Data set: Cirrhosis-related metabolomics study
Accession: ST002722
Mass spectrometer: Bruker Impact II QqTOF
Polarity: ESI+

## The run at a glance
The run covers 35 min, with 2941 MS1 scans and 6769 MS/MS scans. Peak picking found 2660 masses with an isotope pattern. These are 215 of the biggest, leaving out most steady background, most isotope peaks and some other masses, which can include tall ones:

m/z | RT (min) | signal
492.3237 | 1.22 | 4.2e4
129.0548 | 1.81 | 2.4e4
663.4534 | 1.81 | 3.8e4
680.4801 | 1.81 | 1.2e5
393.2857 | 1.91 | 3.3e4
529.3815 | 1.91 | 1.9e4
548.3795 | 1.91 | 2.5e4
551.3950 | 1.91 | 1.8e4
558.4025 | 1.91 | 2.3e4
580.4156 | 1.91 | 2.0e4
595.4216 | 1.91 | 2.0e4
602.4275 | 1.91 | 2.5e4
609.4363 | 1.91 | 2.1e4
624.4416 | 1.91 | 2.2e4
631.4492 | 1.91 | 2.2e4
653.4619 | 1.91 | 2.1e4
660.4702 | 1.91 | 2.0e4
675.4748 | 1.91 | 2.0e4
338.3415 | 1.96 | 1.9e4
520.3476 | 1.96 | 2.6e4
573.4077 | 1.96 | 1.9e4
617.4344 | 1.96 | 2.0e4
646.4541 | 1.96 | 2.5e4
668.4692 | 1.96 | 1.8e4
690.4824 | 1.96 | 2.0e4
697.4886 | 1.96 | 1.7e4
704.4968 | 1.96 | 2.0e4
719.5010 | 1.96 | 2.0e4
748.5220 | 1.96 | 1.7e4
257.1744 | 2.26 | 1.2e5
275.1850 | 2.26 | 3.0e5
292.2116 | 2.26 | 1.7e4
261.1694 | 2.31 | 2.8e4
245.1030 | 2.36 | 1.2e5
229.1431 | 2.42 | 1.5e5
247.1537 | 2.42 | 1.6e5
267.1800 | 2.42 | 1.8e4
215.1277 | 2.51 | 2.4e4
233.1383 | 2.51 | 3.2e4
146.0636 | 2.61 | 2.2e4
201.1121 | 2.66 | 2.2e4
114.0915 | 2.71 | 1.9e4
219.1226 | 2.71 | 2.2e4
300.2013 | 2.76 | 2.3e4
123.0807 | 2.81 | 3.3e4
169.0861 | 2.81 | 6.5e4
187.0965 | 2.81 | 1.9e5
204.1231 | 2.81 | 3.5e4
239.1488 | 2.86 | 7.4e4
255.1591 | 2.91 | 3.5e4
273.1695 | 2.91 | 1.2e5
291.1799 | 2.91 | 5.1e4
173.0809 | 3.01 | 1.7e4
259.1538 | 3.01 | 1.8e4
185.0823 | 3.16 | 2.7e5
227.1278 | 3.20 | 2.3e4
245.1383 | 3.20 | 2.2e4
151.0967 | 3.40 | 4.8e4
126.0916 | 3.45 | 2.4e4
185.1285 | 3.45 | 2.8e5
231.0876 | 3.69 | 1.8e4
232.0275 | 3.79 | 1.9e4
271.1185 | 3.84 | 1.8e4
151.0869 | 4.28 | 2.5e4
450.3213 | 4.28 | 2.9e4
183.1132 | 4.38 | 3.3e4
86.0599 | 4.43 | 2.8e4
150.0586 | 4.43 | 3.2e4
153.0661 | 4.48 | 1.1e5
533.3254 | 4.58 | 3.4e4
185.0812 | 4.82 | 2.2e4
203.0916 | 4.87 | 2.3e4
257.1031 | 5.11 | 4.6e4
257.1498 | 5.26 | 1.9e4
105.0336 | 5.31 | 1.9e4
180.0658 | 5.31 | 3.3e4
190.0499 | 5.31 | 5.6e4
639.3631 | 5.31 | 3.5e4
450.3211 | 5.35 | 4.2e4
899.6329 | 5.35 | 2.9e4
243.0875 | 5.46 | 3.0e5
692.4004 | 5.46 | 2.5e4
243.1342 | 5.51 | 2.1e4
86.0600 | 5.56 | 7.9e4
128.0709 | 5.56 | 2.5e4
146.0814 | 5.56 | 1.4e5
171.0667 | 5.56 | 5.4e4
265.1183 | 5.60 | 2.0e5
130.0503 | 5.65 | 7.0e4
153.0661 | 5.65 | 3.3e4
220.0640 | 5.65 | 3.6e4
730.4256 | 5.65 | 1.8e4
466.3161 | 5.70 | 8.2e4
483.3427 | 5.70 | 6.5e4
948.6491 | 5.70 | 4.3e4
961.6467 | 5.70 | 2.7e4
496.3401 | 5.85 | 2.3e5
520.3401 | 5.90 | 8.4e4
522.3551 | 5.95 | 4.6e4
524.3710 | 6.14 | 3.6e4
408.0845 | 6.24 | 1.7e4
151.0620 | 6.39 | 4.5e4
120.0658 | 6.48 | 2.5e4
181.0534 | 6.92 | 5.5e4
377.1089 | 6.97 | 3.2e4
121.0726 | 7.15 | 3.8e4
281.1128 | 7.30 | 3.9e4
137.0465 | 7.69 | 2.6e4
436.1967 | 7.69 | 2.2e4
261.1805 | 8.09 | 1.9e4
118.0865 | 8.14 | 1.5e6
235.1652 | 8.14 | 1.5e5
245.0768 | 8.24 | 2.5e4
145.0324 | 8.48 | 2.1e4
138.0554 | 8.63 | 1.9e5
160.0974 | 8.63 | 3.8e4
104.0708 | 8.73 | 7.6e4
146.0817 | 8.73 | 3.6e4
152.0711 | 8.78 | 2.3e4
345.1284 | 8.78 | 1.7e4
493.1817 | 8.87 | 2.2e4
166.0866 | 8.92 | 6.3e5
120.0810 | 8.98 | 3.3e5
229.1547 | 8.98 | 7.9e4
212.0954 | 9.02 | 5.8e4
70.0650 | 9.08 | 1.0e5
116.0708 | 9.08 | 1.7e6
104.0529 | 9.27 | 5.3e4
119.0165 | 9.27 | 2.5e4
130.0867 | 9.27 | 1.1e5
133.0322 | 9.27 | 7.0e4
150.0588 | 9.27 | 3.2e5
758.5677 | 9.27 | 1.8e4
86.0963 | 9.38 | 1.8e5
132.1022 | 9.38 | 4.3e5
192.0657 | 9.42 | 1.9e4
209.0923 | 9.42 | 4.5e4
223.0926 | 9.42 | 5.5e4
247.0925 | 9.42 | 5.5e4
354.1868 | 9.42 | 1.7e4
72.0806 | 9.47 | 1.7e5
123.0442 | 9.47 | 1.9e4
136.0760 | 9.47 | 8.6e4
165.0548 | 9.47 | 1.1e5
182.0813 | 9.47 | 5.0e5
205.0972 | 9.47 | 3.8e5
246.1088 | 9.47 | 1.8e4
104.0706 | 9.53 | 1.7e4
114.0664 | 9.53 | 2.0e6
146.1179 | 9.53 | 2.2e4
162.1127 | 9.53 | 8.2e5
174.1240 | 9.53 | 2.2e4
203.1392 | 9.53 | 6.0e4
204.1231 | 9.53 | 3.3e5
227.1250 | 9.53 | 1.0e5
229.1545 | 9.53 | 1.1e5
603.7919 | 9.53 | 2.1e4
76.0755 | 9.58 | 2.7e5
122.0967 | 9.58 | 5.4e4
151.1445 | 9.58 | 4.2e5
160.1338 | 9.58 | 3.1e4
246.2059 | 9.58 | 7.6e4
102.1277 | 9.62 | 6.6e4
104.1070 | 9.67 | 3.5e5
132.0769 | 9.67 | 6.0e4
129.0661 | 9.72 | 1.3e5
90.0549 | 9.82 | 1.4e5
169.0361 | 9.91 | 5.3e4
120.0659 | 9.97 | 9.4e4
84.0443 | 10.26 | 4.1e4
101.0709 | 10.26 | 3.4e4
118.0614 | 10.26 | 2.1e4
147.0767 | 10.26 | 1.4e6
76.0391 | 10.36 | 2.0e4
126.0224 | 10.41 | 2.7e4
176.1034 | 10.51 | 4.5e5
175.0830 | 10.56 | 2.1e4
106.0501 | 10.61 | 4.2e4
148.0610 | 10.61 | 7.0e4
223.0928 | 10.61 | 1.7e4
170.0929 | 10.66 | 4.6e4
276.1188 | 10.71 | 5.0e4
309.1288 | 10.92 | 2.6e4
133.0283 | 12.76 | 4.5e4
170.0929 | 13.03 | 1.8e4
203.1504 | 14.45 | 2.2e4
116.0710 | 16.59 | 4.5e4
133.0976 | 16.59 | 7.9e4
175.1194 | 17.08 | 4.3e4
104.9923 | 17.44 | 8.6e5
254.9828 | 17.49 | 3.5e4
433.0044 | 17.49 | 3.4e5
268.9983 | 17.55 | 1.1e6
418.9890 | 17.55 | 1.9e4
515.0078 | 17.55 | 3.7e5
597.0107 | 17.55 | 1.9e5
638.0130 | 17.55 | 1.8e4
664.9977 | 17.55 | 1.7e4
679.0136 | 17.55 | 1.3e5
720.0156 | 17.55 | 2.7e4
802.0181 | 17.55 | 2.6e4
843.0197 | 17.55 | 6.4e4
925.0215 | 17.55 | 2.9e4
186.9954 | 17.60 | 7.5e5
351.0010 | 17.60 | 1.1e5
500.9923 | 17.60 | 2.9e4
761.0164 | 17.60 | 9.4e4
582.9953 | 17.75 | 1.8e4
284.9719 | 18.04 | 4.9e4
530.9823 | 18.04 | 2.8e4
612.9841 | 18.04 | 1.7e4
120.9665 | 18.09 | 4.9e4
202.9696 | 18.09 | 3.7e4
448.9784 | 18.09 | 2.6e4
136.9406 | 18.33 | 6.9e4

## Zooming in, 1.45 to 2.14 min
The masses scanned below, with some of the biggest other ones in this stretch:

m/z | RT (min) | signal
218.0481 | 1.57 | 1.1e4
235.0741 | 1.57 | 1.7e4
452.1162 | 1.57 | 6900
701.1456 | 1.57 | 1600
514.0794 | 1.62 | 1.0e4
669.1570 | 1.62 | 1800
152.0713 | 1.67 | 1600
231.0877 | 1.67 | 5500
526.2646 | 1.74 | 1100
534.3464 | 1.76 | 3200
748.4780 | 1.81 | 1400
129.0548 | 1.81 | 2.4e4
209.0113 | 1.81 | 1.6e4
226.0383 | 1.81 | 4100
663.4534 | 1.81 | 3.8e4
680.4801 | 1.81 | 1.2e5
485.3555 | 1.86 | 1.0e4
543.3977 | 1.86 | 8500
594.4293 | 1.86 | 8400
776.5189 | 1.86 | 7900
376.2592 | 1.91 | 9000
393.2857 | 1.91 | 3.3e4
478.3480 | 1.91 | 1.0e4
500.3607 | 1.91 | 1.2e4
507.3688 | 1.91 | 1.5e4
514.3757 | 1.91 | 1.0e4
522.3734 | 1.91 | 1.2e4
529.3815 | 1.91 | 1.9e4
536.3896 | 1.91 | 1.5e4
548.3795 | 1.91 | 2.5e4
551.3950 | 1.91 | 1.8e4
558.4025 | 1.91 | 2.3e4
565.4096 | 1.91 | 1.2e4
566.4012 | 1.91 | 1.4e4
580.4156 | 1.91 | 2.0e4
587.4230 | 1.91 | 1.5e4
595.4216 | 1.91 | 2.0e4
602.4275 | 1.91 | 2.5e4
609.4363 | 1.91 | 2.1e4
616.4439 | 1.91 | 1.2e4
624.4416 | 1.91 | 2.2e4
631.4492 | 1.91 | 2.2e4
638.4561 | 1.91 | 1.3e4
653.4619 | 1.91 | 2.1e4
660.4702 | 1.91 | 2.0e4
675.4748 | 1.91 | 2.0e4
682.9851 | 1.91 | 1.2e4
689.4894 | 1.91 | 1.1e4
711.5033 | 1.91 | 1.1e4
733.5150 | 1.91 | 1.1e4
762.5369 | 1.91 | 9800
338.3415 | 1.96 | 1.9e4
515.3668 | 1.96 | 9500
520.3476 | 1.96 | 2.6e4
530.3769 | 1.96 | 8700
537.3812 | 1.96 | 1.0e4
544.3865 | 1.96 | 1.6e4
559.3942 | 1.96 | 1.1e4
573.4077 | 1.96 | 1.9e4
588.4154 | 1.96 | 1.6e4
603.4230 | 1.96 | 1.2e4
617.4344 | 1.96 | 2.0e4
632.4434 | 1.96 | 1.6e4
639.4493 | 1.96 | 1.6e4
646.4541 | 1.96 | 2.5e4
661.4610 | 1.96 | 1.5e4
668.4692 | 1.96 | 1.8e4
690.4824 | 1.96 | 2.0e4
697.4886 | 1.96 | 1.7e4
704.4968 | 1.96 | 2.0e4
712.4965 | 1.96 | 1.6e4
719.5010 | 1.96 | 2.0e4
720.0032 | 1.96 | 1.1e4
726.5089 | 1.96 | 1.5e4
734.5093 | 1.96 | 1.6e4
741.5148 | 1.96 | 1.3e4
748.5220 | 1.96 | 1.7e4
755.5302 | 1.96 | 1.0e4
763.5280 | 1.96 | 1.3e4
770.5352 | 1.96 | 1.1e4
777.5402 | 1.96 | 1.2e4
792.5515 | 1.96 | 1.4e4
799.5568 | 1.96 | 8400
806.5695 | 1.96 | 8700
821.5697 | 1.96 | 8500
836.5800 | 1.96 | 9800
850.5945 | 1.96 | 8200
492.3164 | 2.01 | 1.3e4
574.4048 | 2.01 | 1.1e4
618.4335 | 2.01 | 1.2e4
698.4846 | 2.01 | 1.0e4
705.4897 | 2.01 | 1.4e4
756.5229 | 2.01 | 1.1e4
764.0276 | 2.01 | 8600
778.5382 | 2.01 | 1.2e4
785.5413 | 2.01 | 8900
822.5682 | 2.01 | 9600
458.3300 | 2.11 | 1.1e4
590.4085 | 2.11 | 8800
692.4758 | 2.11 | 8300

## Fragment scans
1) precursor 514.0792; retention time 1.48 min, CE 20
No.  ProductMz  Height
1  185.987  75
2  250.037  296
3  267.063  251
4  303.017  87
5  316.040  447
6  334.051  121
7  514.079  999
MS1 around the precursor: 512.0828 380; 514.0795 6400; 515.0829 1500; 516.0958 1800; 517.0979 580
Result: Formula candidates: C20H20NO15+, score 0.12. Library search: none.

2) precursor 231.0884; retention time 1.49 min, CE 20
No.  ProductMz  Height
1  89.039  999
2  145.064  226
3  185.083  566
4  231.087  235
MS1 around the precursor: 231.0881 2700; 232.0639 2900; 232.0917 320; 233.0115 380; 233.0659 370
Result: Losses from the precursor: CH2O2 to 185.083. [M+H]+ of C11H10N4O2; best candidate, uncertain: Hydralazine pyruvate hydrazone, CC(=NNc1nncc2ccccc12)C(=O)O. A better scan would help confirm this.
Structure candidates for C11H10N4O2 [M+H]+, most likely first: Hydralazine pyruvate hydrazone, CC(=NNc1nncc2ccccc12)C(=O)O, p=0.55 | other, p=0.45

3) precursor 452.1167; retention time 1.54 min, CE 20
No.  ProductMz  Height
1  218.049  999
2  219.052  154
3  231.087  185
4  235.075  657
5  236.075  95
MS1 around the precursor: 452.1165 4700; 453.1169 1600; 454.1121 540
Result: Formula candidates: C20H22NO11+, score 0.32. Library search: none.

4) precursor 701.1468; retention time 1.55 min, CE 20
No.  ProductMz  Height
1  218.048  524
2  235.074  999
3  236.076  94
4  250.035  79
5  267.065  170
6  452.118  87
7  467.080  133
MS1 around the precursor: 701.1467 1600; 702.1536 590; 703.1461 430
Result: Formula candidates: C31H29N2O17+, score 0.13. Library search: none.

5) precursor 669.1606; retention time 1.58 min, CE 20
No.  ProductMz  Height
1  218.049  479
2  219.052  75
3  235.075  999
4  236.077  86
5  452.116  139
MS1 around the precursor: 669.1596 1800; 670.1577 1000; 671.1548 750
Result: Formula candidates: C29H34O16P+, score 0.33. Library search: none.

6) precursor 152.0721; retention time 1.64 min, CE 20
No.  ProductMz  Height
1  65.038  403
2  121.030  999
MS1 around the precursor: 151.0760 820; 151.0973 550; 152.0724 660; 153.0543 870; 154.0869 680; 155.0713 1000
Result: Losses from the precursor: CH5N to 121.030. The ion is C8H10NO2+. A better scan would help confirm this.

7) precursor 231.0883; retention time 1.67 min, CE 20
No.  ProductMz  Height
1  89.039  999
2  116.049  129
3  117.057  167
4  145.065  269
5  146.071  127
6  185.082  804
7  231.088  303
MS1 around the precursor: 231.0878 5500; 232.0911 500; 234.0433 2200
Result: Losses from the precursor: CH2O2 to 185.082. Peaks explained: 185.082 C10H9N4+, 116.049 C8H6N+, 89.039 C7H5+. [M+H]+ of C11H10N4O2; best candidate, uncertain: Hydralazine pyruvate hydrazone, CC(=NNc1nncc2ccccc12)C(=O)O.
Structure candidates for C11H10N4O2 [M+H]+, most likely first: Hydralazine pyruvate hydrazone, CC(=NNc1nncc2ccccc12)C(=O)O, p=0.60 | other, p=0.40

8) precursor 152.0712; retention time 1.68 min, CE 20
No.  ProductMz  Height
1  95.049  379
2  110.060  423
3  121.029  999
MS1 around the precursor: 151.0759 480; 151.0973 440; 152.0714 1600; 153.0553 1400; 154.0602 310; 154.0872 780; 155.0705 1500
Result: Losses from the precursor: CH5N to 121.029, C2H2O to 110.060. Fragment formulas: 121.029 C7H5O2+, 110.060 C6H8NO+, 95.049 C6H7O+. C8H10NO2+; most likely C8H9NO2 as [M+H]+. No structure assigned.
Structure candidates for C8H9NO2 [M+H]+, most likely first: Acetaminophen, CC(=O)Nc1ccc(O)cc1, p=0.27 | 4-hydroxy-N-methylbenzamide, CNC(=O)c1ccc(O)cc1, p=0.04 | 1H-azepin-2-yl acetate, CC(=O)OC1=CC=CC=CN1, p=0.04 | other, p=0.65

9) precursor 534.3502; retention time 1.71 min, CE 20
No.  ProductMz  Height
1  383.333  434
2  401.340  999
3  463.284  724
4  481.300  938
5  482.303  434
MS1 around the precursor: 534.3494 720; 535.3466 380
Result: C27H52NO7S+; most likely C27H48O7S as [M+NH4]+. No structure assigned. A better scan would help confirm this.

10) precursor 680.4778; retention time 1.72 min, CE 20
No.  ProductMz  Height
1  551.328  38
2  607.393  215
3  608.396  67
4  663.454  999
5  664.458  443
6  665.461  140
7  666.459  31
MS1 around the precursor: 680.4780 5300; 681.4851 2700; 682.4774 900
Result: Losses from the precursor: NH3 to 663.454. [M+NH4]+ of C42H63O4P, probably Tris(2,4-di-tert-butylphenyl)phosphate, CC(C)(C)c1ccc(OP(=O)(Oc2ccc(C(C)(C)C)cc2C(C)(C)C)Oc2ccc(C(C)(C)C)cc2C(C)(C)C)c(C(C)(C)C)c1. Another ion of the same compound would help confirm this.

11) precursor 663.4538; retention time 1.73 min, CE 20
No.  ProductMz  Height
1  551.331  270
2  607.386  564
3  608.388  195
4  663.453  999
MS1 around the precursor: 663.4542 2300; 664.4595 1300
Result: Appears at about the same time as scan 10, and together they fit one molecule, C42H63O4P, as [M+NH4]+ there and [M+H]+ here. Assigned product ions: 607.386 C38H56O4P+, 551.331 C34H48O4P+. [M+H]+ of C42H63O4P, probably Tris(2,4-di-tert-butylphenyl)phosphate, CC(C)(C)c1ccc(OP(=O)(Oc2ccc(C(C)(C)C)cc2C(C)(C)C)Oc2ccc(C(C)(C)C)cc2C(C)(C)C)c(C(C)(C)C)c1.
Structure candidates for C42H63O4P [M+H]+, most likely first: Tris(2,4-di-tert-butylphenyl)phosphate, CC(C)(C)c1ccc(OP(=O)(Oc2ccc(C(C)(C)C)cc2C(C)(C)C)Oc2ccc(C(C)(C)C)cc2C(C)(C)C)c(C(C)(C)C)c1, p=0.86 | other, p=0.14

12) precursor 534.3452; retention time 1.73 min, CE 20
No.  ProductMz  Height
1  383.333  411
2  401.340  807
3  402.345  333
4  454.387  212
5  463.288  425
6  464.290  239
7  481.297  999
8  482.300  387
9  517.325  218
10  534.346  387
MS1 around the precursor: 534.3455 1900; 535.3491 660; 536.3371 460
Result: Assigned product ions: 481.297 C27H45O5S+, 463.288 C27H43O4S+. The ion is C27H52NO7S+.

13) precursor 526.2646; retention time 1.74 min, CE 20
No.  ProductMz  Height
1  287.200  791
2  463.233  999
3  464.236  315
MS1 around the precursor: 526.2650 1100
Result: Assigned product ions: 463.233 C25H35O8+, 287.200 C19H27O2+. C26H40NO10+; most likely C26H36O10 as [M+NH4]+. No structure assigned.

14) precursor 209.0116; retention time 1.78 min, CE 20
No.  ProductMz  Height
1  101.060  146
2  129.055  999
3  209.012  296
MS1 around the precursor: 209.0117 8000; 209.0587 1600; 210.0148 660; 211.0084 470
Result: Losses from the precursor: SO3 to 129.055. Assigned ions: 129.055 C6H9O3+, 101.060 C5H9O2+. Tentative composition C6H9O6S+.

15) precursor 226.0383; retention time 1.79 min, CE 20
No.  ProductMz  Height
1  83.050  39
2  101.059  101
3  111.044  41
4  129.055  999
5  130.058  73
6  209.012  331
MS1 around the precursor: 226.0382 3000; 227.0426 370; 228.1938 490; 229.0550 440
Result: Losses from the precursor: NH3 to 209.012. Peaks explained: 209.012 C6H9O6S+, 129.055 C6H9O3+, 111.044 C6H7O2+, 101.059 C5H9O2+. Tentative composition C6H12NO6S+.

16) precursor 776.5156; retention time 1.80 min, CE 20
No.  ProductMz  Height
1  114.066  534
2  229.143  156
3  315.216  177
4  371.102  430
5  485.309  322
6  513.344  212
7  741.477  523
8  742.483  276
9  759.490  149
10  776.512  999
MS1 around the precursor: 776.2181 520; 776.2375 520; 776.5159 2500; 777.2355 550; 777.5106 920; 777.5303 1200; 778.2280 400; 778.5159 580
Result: Losses from the precursor: NH3 to 759.490, H2O + NH3 to 741.477. Formula: undetermined. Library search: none.

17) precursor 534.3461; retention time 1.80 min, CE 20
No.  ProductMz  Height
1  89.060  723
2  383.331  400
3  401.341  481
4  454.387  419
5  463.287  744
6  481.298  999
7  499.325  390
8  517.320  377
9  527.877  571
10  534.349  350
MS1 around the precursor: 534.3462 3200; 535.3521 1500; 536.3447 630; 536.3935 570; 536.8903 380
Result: Losses from the precursor: NH3 to 517.320. The ion is C27H52NO7S+. Class: Steroids and steroid derivatives. A better scan would help confirm this.

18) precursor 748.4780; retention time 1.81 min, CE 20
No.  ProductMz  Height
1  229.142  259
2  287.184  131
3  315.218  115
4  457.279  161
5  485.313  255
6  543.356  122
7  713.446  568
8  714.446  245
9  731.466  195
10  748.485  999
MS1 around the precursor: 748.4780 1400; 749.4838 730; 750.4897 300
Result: Losses from the precursor: H2O + NH3 to 713.446. Formula candidates: C38H70NO13+, score 0.08. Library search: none.

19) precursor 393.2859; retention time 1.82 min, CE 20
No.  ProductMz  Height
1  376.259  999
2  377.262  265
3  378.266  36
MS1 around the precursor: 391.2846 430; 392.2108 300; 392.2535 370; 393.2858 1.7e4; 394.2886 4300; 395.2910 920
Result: Losses from the precursor: NH3 to 376.259. [M+NH4]+ of C21H33N3O3; best candidate, uncertain: CC(C)(C)C(=O)Nc1cc(NC(=O)C(C)(C)C)cc(NC(=O)C(C)(C)C)c1.
Structure candidates for C21H33N3O3 [M+NH4]+, most likely first: CC(C)(C)C(=O)Nc1cc(NC(=O)C(C)(C)C)cc(NC(=O)C(C)(C)C)c1, p=0.64 | N-[3,5-bis(2-methylbutanoylamino)phenyl]-2-methylbutanamide, CCC(C)C(=O)Nc1cc(NC(=O)C(C)CC)cc(NC(=O)C(C)CC)c1, p=0.05 | other, p=0.31

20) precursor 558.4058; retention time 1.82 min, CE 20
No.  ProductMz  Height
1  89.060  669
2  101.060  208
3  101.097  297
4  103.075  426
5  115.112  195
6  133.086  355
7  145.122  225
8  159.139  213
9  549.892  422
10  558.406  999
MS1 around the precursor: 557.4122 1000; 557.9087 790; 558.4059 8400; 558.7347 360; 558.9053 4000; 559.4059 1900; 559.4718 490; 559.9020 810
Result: Likely multiply charged ion. Another ion of the same compound would help confirm this.

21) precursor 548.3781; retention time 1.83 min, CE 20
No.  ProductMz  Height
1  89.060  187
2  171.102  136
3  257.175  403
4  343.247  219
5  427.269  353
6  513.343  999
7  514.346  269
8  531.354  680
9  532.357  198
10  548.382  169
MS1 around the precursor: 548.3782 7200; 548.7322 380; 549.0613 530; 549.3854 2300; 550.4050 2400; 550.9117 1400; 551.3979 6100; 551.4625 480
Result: Losses from the precursor: NH3 to 531.354, H2O + NH3 to 513.343. Fragments: 531.354 C28H51O9+, 513.343 C28H49O8+, 343.247 C19H35O5+, 257.175 C14H25O4+, 171.102 C9H15O3+, 89.060 C4H9O2+. Tentative composition C28H54NO9+.

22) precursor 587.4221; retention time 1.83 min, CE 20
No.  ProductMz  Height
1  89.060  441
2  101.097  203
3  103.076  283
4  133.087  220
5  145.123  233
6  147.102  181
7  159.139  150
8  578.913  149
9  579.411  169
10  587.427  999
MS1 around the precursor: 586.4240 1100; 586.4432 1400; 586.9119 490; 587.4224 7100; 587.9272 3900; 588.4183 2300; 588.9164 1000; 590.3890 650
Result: Likely multiply charged ion. Another ion of the same compound would help confirm this.

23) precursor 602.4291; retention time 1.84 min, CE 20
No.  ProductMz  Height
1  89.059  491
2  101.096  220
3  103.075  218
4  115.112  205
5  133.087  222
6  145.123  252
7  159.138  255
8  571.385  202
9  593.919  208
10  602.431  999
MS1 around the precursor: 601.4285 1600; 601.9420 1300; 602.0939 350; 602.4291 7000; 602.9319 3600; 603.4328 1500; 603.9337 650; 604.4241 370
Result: Likely multiply charged ion. Another ion of the same compound would help confirm this.

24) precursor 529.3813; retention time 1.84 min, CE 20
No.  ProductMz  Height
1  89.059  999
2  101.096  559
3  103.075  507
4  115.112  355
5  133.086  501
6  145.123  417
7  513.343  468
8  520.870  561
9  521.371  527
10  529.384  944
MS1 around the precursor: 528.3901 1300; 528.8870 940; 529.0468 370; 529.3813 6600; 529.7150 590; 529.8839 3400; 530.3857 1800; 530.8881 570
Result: Likely multiply charged ion. Another ion of the same compound would help confirm this.

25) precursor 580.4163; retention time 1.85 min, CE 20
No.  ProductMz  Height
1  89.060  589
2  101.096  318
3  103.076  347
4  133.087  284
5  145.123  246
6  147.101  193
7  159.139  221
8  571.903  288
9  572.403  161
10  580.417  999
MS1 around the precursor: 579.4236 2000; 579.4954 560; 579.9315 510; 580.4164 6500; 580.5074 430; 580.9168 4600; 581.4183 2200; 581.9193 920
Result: Likely multiply charged ion. Another ion of the same compound would help confirm this.

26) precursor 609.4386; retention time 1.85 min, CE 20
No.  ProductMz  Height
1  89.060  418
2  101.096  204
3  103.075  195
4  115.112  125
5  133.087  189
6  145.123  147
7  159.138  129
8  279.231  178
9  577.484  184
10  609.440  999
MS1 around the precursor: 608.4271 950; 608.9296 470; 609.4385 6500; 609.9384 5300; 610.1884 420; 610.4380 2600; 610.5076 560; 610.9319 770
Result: Likely multiply charged ion. Another ion of the same compound would help confirm this.

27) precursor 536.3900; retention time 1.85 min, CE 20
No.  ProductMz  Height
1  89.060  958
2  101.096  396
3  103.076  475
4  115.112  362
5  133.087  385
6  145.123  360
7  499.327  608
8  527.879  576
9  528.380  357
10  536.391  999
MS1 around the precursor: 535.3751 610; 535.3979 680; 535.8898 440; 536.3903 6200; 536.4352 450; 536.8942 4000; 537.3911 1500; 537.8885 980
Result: Likely multiply charged ion. Another ion of the same compound would help confirm this.

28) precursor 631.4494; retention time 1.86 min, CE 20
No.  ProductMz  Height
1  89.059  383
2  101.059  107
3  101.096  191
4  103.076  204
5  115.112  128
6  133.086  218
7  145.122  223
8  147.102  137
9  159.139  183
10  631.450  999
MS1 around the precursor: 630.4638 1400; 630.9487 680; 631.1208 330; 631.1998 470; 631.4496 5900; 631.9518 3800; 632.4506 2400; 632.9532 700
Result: Likely multiply charged ion. Another ion of the same compound would help confirm this.

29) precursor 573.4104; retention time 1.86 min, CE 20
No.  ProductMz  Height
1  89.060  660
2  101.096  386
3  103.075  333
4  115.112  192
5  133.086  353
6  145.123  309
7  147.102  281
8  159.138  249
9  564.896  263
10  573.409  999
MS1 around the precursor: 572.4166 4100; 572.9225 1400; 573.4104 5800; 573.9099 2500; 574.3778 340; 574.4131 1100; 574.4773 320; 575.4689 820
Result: Likely multiply charged ion. Another ion of the same compound would help confirm this.

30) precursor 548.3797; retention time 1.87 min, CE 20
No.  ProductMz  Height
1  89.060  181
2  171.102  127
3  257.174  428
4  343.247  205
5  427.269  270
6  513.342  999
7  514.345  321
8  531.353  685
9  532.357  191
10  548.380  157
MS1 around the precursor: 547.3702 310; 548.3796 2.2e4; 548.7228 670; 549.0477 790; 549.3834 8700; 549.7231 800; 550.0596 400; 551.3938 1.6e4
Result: Losses from the precursor: NH3 to 531.353, H2O + NH3 to 513.342. Tentative composition C28H54NO9+.

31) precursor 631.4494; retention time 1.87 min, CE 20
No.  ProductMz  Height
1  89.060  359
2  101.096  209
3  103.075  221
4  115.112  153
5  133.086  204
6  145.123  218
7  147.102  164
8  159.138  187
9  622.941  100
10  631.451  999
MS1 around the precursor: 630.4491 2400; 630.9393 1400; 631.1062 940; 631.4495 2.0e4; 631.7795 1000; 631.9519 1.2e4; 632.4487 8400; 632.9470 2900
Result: Likely multiply charged ion. Another ion of the same compound would help confirm this.

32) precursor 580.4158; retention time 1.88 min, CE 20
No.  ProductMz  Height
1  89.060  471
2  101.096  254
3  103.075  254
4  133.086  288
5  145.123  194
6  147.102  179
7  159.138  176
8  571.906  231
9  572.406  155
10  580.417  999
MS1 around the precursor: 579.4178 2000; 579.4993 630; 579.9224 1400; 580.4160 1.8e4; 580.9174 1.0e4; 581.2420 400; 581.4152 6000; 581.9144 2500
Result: Likely multiply charged ion. Another ion of the same compound would help confirm this.

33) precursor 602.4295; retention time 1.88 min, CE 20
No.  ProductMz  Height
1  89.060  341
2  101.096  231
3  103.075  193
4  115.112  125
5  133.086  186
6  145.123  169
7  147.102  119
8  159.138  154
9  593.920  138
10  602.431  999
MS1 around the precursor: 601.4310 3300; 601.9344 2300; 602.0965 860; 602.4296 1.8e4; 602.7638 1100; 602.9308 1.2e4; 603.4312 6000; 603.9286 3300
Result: Likely multiply charged ion. Another ion of the same compound would help confirm this.

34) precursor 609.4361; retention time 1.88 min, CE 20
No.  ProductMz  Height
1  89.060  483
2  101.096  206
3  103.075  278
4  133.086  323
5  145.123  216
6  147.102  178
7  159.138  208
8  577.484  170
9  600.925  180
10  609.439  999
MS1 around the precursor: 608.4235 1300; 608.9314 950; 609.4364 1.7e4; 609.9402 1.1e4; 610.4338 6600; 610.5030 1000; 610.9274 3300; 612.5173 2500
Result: Likely multiply charged ion. Another ion of the same compound would help confirm this.

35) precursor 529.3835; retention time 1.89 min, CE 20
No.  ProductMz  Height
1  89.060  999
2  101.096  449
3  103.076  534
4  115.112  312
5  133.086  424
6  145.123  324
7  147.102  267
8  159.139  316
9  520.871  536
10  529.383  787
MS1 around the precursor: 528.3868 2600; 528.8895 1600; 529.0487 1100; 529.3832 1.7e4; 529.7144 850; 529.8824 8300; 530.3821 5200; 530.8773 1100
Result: Likely multiply charged ion. Another ion of the same compound would help confirm this.

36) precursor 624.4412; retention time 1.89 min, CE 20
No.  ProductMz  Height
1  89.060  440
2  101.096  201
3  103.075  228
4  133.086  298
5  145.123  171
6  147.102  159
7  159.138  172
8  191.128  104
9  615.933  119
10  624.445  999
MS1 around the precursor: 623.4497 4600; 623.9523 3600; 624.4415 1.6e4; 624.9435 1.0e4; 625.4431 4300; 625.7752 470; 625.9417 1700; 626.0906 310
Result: Likely multiply charged ion. Another ion of the same compound would help confirm this.

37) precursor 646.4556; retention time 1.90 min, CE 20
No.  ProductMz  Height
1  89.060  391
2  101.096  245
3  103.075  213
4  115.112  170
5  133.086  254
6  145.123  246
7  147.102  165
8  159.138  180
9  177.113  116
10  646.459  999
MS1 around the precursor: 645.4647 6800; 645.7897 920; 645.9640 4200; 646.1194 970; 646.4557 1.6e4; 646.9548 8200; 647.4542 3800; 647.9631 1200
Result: Likely multiply charged ion. Another ion of the same compound would help confirm this. The spectrum may be mixed.

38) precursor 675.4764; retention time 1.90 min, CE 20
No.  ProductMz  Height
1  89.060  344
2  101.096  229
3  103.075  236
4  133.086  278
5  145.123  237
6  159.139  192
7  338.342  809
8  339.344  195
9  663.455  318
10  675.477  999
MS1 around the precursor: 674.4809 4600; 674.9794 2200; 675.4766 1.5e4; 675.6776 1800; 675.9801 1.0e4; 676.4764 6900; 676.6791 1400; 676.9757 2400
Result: Likely multiply charged ion. Another ion of the same compound would help confirm this. The spectrum may be mixed.

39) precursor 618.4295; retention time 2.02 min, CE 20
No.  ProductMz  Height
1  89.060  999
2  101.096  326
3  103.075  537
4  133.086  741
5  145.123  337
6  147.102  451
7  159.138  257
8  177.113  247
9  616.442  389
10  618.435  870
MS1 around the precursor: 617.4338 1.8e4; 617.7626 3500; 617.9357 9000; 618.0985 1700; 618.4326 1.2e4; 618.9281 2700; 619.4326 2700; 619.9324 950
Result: By mass alone: 89.060 C4H9O2+. Possible markers: 89.060 (polyethylene glycol unit). Formula: undetermined. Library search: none. The spectrum may be mixed.

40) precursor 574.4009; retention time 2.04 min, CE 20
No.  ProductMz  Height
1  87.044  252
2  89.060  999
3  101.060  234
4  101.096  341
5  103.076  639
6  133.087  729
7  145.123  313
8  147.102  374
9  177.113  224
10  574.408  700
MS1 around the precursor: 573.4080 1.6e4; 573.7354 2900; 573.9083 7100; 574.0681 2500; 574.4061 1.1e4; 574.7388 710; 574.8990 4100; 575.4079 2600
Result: By mass alone: 89.060 C4H9O2+, 87.044 C4H7O2+. Possible markers: 89.060 (polyethylene glycol unit). Formula: undetermined. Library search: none. The spectrum may be mixed.

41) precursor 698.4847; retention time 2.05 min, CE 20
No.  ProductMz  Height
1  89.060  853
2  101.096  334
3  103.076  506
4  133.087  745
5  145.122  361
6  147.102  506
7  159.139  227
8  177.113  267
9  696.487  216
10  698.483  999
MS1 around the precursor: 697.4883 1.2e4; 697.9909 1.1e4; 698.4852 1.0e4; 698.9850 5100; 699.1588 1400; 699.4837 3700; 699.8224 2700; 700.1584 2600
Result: Likely multiply charged ion. Another ion of the same compound would help confirm this. The spectrum may be mixed.

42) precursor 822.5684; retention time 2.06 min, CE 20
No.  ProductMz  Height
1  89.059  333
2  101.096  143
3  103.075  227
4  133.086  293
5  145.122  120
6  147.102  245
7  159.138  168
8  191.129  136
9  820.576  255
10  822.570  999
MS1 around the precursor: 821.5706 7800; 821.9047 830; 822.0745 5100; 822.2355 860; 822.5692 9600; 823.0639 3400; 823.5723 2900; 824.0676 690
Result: By mass alone: 89.059 C4H9O2+. Possible markers: 89.059 (polyethylene glycol unit). Formula: undetermined. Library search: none. The spectrum may be mixed.

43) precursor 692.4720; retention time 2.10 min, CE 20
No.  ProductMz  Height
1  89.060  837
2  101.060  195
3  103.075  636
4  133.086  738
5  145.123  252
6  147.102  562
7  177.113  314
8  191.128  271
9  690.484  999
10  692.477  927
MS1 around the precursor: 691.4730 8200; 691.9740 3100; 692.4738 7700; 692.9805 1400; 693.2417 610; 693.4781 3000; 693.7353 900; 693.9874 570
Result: Fragments: 147.102 C7H15O3+, 133.086 C6H13O3+, 103.075 C5H11O2+, 89.060 C4H9O2+. C32H70NO14+; most likely C32H66O14 as [M+NH4]+. No structure assigned.

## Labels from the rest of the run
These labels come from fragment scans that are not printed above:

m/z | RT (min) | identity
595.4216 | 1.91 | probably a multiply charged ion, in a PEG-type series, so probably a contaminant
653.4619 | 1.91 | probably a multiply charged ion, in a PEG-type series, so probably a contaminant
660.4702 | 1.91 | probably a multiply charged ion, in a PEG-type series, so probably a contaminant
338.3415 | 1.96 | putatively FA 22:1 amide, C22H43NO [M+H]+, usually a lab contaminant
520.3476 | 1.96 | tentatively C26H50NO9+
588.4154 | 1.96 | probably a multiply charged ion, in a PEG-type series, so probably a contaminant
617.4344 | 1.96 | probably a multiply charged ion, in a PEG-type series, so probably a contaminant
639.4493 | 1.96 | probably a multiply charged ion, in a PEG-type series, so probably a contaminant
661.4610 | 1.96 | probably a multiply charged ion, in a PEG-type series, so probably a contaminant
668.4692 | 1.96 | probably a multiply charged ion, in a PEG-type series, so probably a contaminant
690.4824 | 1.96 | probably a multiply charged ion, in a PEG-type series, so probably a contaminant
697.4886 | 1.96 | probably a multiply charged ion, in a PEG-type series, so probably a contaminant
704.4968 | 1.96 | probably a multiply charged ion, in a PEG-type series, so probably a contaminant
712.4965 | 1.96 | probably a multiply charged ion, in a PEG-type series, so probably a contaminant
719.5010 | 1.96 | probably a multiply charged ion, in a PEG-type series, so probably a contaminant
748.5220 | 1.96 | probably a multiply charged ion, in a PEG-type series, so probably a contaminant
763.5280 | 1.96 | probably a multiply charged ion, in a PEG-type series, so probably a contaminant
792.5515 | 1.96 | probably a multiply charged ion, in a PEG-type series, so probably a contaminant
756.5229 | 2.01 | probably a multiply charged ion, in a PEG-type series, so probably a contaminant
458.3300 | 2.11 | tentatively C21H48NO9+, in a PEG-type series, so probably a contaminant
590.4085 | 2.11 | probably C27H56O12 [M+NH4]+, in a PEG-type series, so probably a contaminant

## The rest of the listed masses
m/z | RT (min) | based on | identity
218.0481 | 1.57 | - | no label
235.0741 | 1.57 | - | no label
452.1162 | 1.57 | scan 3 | no label
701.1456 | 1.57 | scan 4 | no label
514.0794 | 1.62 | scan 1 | no label
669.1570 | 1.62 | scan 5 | no label
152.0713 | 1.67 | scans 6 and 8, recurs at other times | probably C8H9NO2 [M+H]+ (perhaps background, or a peak's tail)
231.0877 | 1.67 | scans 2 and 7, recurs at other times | tentatively Hydralazine pyruvate hydrazone, C11H10N4O2 [M+H]+ (perhaps background, or a peak's tail)
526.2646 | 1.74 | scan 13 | probably C26H36O10 [M+NH4]+
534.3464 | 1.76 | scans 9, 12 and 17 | probably C27H48O7S [M+NH4]+
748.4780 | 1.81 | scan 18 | no label
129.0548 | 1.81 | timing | probably an in-source fragment of the molecule that gives 209.0113 (tentatively C6H9O6S+)
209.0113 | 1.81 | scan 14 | tentatively C6H9O6S+
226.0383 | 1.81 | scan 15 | tentatively C6H12NO6S+
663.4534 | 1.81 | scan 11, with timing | probably [M+H]+ of the molecule that gives 680.4801 (likely Tris(2,4-di-tert-butylphenyl)phosphate), usually a lab contaminant
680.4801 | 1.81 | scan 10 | likely Tris(2,4-di-tert-butylphenyl)phosphate, C42H63O4P [M+NH4]+, usually a lab contaminant
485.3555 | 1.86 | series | likely an ethoxylated polymer, in a series with steps of C2H4O
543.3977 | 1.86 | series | likely an ethoxylated polymer, in a series with steps of C2H4O
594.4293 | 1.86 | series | likely an ethoxylated polymer, in a series with steps of C2H4O
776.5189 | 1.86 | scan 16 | no label
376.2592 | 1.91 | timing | probably [M+H]+ of the molecule that gives 393.2857 (C21H33N3O3), usually a lab contaminant
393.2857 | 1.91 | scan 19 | tentatively CC(C)(C)C(=O)Nc1cc(NC(=O)C(C)(C)C)cc(NC(=O)C(C)(C)C)c1, C21H33N3O3 [M+NH4]+, usually a lab contaminant
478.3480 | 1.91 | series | likely an ethoxylated polymer, in a series with steps of C2H4O
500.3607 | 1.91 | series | likely an ethoxylated polymer, in a series with steps of C2H4O
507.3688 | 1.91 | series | likely an ethoxylated polymer, in a series with steps of C2H4O
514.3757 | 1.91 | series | likely an ethoxylated polymer, in a series with steps of C2H4O
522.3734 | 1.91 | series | likely an ethoxylated polymer, in a series with steps of C2H4O
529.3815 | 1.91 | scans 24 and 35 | probably a multiply charged ion, in a PEG-type series, so probably a contaminant
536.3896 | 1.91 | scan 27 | probably a multiply charged ion, in a PEG-type series, so probably a contaminant
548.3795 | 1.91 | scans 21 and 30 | tentatively C28H54NO9+
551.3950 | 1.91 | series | likely an ethoxylated polymer, in a series with steps of C2H4O
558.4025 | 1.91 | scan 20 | probably a multiply charged ion, in a PEG-type series, so probably a contaminant
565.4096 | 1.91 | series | likely an ethoxylated polymer, in a series with steps of C2H4O
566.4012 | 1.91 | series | likely an ethoxylated polymer, in a series with steps of C2H4O
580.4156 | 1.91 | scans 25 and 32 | probably a multiply charged ion, in a PEG-type series, so probably a contaminant
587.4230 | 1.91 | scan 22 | probably a multiply charged ion, in a PEG-type series, so probably a contaminant
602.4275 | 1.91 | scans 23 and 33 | probably a multiply charged ion, in a PEG-type series, so probably a contaminant
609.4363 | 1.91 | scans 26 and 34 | probably a multiply charged ion, in a PEG-type series, so probably a contaminant
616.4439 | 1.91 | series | likely an ethoxylated polymer, in a series with steps of C2H4O
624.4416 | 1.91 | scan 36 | probably a multiply charged ion, in a PEG-type series, so probably a contaminant
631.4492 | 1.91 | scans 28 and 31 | probably a multiply charged ion, in a PEG-type series, so probably a contaminant
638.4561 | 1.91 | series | likely an ethoxylated polymer, in a series with steps of C2H4O
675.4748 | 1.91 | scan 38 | probably a multiply charged ion, in a PEG-type series, so probably a contaminant
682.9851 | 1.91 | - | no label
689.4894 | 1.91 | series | likely an ethoxylated polymer, in a series with steps of C2H4O
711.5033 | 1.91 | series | likely an ethoxylated polymer, in a series with steps of C2H4O
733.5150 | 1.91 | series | likely an ethoxylated polymer, in a series with steps of C2H4O
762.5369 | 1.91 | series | likely an ethoxylated polymer, in a series with steps of C2H4O
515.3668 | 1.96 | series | likely an ethoxylated polymer, in a series with steps of C2H4O
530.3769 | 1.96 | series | likely an ethoxylated polymer, in a series with steps of C2H4O
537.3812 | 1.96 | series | likely an ethoxylated polymer, in a series with steps of C2H4O
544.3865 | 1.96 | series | likely an ethoxylated polymer, in a series with steps of C2H4O
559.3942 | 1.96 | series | likely an ethoxylated polymer, in a series with steps of C2H4O
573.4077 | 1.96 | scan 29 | probably a multiply charged ion, in a PEG-type series, so probably a contaminant
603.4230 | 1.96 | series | likely an ethoxylated polymer, in a series with steps of C2H4O
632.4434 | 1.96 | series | likely an ethoxylated polymer, in a series with steps of C2H4O
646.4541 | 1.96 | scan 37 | probably a multiply charged ion, in a PEG-type series, so probably a contaminant
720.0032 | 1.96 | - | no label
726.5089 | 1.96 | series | likely an ethoxylated polymer, in a series with steps of C2H4O
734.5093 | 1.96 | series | likely an ethoxylated polymer, in a series with steps of C2H4O
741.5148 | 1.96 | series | likely an ethoxylated polymer, in a series with steps of C2H4O
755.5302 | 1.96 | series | likely an ethoxylated polymer, in a series with steps of C2H4O
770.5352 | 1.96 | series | likely an ethoxylated polymer, in a series with steps of C2H4O
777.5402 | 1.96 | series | likely an ethoxylated polymer, in a series with steps of C2H4O
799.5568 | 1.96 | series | likely an ethoxylated polymer, in a series with steps of C2H4O
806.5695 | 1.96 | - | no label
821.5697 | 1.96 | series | likely an ethoxylated polymer, in a series with steps of C2H4O
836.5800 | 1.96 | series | likely an ethoxylated polymer, in a series with steps of C2H4O
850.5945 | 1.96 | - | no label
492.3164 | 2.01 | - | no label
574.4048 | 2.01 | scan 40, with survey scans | probably an isotope peak of 573.4077
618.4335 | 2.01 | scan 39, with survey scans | probably an isotope peak of 617.4344
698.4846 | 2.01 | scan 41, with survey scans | probably an isotope peak of 697.4886
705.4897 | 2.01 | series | likely an ethoxylated polymer, in a series with steps of C2H4O
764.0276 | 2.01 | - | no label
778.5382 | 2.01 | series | likely an ethoxylated polymer, in a series with steps of C2H4O
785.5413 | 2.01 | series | likely an ethoxylated polymer, in a series with steps of C2H4O
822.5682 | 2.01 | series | likely an ethoxylated polymer, in a series with steps of C2H4O
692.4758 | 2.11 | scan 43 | probably C32H66O14 [M+NH4]+

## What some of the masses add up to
- At 1.81 min, 2 masses probably come from one molecule, likely Tris(2,4-di-tert-butylphenyl)phosphate (C42H63O4P), usually a lab contaminant: 680.4801 [M+NH4]+ and 663.4534 [M+H]+.
- At 1.91 min, 2 masses probably come from one molecule, tentatively CC(C)(C)C(=O)Nc1cc(NC(=O)C(C)(C)C)cc(NC(=O)C(C)(C)C)c1 (C21H33N3O3), usually a lab contaminant: 393.2857 [M+NH4]+ and 376.2592 [M+H]+.